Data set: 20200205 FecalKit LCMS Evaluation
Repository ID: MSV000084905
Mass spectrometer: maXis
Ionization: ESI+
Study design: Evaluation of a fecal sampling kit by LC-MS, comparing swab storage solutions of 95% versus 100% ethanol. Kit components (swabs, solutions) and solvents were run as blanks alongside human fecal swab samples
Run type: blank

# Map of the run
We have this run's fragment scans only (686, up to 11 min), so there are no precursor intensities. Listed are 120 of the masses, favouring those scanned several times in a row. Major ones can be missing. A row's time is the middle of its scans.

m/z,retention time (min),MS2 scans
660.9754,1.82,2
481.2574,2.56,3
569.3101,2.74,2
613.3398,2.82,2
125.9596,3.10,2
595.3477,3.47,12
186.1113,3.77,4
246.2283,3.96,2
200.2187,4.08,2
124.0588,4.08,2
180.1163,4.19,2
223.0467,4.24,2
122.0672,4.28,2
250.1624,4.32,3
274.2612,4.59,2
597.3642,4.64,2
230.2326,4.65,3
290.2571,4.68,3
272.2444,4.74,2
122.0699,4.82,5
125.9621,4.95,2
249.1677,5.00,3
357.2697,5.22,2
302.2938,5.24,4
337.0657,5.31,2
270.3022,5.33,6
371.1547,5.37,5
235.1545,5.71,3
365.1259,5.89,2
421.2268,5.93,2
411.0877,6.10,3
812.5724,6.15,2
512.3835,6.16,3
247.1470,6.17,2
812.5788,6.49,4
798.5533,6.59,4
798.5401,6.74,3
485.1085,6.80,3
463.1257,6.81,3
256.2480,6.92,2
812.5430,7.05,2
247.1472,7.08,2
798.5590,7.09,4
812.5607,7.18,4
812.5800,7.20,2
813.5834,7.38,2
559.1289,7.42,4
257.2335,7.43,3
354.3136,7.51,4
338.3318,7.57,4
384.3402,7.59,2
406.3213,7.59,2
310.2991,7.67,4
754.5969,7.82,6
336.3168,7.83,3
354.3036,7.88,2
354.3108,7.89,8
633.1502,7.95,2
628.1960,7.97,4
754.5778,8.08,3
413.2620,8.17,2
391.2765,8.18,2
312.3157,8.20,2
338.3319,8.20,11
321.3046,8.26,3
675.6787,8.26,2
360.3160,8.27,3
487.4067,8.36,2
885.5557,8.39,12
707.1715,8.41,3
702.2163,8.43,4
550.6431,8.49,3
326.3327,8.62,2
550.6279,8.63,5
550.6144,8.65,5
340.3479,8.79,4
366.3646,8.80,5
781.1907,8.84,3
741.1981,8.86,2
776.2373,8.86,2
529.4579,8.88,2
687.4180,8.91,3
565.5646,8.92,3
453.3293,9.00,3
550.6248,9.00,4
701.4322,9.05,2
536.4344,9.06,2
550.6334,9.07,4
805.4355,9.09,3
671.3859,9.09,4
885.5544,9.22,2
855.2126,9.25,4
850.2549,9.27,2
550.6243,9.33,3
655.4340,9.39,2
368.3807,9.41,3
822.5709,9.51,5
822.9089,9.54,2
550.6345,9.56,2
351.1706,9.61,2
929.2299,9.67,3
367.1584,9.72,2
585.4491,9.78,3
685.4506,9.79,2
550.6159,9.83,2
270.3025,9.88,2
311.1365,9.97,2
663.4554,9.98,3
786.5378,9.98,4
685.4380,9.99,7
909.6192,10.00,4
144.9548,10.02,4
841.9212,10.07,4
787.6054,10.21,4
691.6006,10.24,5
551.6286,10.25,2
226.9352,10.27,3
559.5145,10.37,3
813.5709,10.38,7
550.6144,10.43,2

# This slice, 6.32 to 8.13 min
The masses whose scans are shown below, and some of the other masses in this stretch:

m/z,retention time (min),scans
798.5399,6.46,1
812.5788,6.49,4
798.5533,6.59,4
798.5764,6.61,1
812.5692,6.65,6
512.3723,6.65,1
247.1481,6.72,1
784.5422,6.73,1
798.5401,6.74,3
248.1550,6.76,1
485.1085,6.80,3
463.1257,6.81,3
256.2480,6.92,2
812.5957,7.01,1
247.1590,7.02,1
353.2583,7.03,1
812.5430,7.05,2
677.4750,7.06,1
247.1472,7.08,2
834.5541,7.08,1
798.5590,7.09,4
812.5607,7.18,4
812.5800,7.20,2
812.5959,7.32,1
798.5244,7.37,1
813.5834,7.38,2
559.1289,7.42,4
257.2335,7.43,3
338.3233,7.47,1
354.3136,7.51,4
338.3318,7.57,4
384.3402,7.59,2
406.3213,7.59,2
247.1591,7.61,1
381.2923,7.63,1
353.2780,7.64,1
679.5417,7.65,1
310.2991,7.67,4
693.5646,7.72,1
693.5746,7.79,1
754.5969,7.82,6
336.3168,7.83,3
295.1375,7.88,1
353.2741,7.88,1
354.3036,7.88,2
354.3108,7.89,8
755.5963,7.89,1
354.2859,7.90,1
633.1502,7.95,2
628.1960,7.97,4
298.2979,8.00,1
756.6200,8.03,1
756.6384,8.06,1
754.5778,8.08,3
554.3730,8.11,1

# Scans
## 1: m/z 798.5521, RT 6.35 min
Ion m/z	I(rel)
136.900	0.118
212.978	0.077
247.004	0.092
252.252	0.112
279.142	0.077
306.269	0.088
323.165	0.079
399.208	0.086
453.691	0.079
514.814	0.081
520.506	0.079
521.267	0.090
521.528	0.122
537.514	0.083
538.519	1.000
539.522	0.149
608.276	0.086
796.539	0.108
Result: A weak lead: PI-Cer 34:0;O3, C40H80NO12P, [M+H]+.
Peaks: 538.519 = C34H68NO3+ | 521.528 = C35H69O2+ | 520.506 = C34H66NO2+ | 399.208 = C24H32O3P+ | 323.165 = C21H23O3+

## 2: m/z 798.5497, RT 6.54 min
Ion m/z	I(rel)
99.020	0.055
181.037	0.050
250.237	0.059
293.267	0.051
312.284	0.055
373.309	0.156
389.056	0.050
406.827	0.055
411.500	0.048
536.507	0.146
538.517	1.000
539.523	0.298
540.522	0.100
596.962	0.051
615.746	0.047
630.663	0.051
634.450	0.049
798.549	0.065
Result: Likely the lipid PI-Cer 34:0;O3 (C40H80NO12P, [M+H]+). A better scan would help confirm this.
Peaks: 798.549 = C40H81NO12P+ precursor | 538.517 = C34H68NO3+ | 373.309 = C25H41O2+ | 99.020 = CH8O3P+

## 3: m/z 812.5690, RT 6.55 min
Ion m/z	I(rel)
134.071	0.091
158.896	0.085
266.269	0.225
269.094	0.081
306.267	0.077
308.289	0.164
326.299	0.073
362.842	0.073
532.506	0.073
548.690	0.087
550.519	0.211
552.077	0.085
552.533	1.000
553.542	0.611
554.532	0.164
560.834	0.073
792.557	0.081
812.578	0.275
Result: Ion formula probably C41H83NO12P+. Class: Sphingolipids.
Peaks: 554.532 = C38H68NO+ | 552.533 = C35H70NO3+ | 550.519 = C35H68NO3+ | 532.506 = C35H66NO2+ | 269.094 = C13H18O4P+

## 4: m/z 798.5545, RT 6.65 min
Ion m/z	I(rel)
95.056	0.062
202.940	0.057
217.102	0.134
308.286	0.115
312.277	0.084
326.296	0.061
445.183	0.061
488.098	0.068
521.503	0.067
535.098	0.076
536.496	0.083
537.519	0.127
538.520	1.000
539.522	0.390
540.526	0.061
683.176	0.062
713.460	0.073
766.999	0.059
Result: A weak lead: PI-Cer 34:0;O3, C40H80NO12P, [M+H]+.
Peaks: 713.460 = C35H70O12P+ | 538.520 = C34H68NO3+ | 445.183 = C17H34O11P+ | 217.102 = C17H13+

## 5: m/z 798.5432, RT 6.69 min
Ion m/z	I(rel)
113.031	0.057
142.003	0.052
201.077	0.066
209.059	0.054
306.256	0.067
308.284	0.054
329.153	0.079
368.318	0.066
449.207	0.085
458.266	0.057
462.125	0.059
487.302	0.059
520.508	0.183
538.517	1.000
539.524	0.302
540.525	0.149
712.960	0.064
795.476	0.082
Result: Likely the lipid SHexCer 34:0;O3 (C40H79NO12S, [M+H]+).
Peaks: 539.524 = C35H71OS+ | 538.517 = C34H68NO3+ | 520.508 = C34H66NO2+ | 449.207 = C17H37O11S+ | 368.318 = C22H42NO3+ | 329.153 = C23H21O2+ | 209.059 = C14H9O2+

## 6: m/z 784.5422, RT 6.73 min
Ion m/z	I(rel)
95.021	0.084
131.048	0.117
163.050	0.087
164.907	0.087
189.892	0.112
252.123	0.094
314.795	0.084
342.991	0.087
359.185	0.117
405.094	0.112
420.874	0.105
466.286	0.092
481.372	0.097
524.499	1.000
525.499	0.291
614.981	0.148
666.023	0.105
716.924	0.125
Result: Ion formula probably C39H79NO12P+. A better scan would help confirm this.

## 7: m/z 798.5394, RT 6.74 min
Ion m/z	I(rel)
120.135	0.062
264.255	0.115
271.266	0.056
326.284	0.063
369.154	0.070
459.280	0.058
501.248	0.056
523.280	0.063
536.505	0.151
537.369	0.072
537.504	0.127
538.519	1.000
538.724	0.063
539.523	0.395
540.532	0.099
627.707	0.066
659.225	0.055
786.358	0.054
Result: A weak lead: SHexCer 34:0;O3, C40H79NO12S, [M+H]+. A better scan would help confirm this.
Peaks: 538.519 = C34H68NO3+ | 536.505 = C34H66NO3+ | 459.280 = C20H43O11+ | 369.154 = C18H25O8+ | 326.284 = C23H36N+

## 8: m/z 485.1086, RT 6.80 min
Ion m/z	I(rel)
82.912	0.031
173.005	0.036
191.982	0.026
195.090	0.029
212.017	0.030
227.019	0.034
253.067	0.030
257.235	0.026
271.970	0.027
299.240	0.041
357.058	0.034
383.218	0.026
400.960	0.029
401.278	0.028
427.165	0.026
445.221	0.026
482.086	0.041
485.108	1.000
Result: Ion formula probably C22H22NaO11+. A better scan would help confirm this.

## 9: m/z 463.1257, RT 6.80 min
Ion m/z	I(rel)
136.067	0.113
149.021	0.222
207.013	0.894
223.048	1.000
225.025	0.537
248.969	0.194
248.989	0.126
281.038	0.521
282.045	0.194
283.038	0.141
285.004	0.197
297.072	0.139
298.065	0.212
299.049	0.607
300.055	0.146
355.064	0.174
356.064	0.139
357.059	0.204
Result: Ion formula probably C22H23O11+. Another ion of the same compound would help confirm this. Some main peaks are unassigned, so the spectrum may be mixed.

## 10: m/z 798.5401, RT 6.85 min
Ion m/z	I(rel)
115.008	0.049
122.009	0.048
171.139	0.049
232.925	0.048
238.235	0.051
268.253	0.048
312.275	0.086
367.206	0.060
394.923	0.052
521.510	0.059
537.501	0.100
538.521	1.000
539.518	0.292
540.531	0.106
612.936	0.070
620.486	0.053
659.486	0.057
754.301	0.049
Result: A weak lead: SHexCer 34:0;O3, C40H79NO12S, [M+H]+. A better scan would help confirm this.
Peaks: 620.486 = C37H66NO6+ | 539.518 = C38H67O+ | 538.521 = C34H68NO3+ | 537.501 = C38H65O+ | 367.206 = C27H27O+ | 171.139 = C10H19O2+ | 122.009 = C2H4NO5+

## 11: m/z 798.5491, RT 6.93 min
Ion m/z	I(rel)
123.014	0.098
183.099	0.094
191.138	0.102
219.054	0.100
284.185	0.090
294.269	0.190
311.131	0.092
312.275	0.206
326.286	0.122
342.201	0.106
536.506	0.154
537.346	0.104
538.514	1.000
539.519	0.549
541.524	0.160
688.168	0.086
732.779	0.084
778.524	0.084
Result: Likely the lipid PI-Cer 34:0;O3 (C40H80NO12P, [M+H]+). A better scan would help confirm this.
Peaks: 539.519 = C38H67O+ | 536.506 = C34H66NO3+ | 284.185 = C15H26NO4+ | 219.054 = C11H9NO4+•

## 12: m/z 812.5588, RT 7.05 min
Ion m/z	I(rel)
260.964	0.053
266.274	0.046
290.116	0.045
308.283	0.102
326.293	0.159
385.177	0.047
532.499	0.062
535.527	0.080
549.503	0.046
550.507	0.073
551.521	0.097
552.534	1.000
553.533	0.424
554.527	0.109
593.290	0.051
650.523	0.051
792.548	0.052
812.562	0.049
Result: Likely the lipid SHexCer 35:0;O3 (C41H81NO12S, [M+H]+).
Peaks: 812.562 = C41H82NO12S+ precursor | 650.523 = C35H72NO9+ | 553.533 = C39H69O+ | 552.534 = C35H70NO3+ | 535.527 = C36H71S+

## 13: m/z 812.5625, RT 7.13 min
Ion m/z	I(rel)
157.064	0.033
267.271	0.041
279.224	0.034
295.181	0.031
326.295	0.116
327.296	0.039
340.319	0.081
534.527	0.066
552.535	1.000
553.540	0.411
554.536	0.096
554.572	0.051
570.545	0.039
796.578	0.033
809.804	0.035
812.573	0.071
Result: A weak lead: SHexCer 35:0;O3, C41H81NO12S, [M+H]+. A better scan would help confirm this.
Peaks: 554.572 = C36H76NS+ | 554.536 = C35H72NOS+ | 552.535 = C35H70NO3+ | 534.527 = C35H68NO2+

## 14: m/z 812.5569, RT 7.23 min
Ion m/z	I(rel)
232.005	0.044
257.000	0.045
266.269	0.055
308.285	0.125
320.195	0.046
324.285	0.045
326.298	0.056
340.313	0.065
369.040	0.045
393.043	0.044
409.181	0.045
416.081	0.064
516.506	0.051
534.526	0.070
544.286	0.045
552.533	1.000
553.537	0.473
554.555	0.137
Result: A weak lead: SHexCer 35:0;O3, C41H81NO12S, [M+H]+.
Peaks: 552.533 = C35H70NO3+ | 534.526 = C35H68NO2+ | 232.005 = C11H6NO3S+

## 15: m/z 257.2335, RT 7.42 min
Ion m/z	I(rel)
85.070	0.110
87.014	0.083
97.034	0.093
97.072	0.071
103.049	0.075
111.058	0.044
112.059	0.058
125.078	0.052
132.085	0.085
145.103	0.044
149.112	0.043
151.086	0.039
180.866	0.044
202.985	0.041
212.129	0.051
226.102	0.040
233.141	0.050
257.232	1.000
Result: No confident match or formula.

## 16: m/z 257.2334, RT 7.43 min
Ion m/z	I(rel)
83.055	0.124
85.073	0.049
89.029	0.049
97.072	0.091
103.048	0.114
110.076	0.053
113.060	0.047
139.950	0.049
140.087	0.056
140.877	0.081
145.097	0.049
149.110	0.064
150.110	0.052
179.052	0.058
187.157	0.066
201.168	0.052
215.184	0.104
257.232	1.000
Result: No annotation.

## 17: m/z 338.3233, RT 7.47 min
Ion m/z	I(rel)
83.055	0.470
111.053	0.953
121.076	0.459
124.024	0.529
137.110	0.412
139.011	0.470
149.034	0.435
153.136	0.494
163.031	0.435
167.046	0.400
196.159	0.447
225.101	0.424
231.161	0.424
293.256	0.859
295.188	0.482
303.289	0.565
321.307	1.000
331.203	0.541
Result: By mass alone: 121.076 C7H9N2+.

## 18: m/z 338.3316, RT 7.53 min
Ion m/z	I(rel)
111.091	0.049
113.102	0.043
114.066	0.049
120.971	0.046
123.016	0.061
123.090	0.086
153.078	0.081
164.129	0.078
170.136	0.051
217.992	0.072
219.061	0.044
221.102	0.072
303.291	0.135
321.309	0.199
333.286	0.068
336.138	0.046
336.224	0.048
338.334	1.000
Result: By mass alone: 114.066 C4H8N3O+.

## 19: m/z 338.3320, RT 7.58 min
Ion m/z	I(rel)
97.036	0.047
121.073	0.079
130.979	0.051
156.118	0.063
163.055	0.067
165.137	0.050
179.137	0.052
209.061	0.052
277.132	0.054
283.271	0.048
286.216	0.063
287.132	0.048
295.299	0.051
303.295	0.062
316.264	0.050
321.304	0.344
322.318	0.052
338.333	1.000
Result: Precursor loses NH3 to 321.304.

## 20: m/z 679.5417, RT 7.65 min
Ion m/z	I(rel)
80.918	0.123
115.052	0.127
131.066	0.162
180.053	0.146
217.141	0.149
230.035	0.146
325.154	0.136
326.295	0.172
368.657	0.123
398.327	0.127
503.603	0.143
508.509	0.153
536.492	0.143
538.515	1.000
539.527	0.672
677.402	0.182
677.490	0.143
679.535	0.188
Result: Ion formula probably C36H76N2O7P+.

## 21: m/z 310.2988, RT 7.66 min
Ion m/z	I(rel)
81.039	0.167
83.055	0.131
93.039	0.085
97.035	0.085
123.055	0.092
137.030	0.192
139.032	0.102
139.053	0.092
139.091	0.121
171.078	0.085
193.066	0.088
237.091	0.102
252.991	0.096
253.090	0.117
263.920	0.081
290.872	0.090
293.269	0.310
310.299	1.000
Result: No confident match or formula.

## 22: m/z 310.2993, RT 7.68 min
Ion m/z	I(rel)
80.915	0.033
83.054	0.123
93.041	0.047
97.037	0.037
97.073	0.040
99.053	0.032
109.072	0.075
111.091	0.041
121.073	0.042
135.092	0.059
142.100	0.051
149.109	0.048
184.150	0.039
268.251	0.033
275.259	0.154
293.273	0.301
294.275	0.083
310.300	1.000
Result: Precursor loses C3H6 to 268.251.

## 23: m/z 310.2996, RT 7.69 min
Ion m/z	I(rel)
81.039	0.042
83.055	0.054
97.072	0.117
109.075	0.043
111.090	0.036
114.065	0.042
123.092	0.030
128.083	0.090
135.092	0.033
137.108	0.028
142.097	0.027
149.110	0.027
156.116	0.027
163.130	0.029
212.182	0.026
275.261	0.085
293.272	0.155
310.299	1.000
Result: Precursor loses NH3 to 293.272, H2O + NH3 to 275.261.

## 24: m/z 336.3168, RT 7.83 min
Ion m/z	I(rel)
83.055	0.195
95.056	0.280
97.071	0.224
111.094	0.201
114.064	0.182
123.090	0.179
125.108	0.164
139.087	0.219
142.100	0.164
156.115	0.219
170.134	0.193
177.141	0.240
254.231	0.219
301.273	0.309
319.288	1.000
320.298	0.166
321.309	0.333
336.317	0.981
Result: Precursor loses NH3 to 319.288. By mass alone: 125.108 C7H13N2+.

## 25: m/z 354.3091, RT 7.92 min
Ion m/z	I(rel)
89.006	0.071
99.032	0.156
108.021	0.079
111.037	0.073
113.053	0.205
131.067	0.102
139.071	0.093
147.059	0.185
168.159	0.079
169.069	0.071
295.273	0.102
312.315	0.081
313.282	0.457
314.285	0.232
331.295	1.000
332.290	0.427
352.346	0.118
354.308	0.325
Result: Unassigned.

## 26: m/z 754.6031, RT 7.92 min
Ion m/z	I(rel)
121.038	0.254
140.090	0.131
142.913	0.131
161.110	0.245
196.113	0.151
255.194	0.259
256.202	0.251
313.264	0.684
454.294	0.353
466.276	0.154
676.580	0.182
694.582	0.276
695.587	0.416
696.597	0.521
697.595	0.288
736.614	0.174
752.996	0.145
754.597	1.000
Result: Unassigned.

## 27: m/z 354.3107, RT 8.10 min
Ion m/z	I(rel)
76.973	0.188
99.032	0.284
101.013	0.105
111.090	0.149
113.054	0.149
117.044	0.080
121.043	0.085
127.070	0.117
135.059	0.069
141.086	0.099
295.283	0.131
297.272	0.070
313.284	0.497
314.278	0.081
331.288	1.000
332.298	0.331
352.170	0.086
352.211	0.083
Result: By mass alone: 117.044 C7H5N2+.

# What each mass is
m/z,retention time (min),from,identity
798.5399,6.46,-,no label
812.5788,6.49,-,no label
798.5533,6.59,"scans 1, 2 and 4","likely PI-Cer 34:0;O3, C40H80NO12P [M+H]+"
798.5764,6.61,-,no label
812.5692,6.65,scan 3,tentatively C41H83NO12P+
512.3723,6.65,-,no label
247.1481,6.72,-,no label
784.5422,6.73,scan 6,tentatively C39H79NO12P+
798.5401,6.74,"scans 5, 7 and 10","likely SHexCer 34:0;O3, C40H79NO12S [M+H]+"
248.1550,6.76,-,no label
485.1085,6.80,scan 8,tentatively C22H22NaO11+
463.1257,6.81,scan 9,tentatively C22H23O11+ (the spectrum may be mixed)
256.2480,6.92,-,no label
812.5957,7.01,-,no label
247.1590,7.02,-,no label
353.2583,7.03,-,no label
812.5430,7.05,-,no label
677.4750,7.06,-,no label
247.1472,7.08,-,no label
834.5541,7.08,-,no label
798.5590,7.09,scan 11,"likely PI-Cer 34:0;O3, C40H80NO12P [M+H]+"
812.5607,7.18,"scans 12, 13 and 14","likely SHexCer 35:0;O3, C41H81NO12S [M+H]+"
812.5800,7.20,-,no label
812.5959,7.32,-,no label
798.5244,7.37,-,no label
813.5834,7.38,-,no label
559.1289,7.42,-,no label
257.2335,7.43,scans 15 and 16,no label
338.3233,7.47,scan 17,no label
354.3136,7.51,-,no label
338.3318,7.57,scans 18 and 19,no label
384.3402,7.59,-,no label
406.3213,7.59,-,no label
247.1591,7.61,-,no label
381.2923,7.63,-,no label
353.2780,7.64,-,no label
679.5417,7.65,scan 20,tentatively C36H76N2O7P+
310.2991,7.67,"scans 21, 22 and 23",no label
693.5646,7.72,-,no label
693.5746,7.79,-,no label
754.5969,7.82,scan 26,no label
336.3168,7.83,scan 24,no label
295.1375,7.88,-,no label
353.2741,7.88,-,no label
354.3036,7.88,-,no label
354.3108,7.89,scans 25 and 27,no label
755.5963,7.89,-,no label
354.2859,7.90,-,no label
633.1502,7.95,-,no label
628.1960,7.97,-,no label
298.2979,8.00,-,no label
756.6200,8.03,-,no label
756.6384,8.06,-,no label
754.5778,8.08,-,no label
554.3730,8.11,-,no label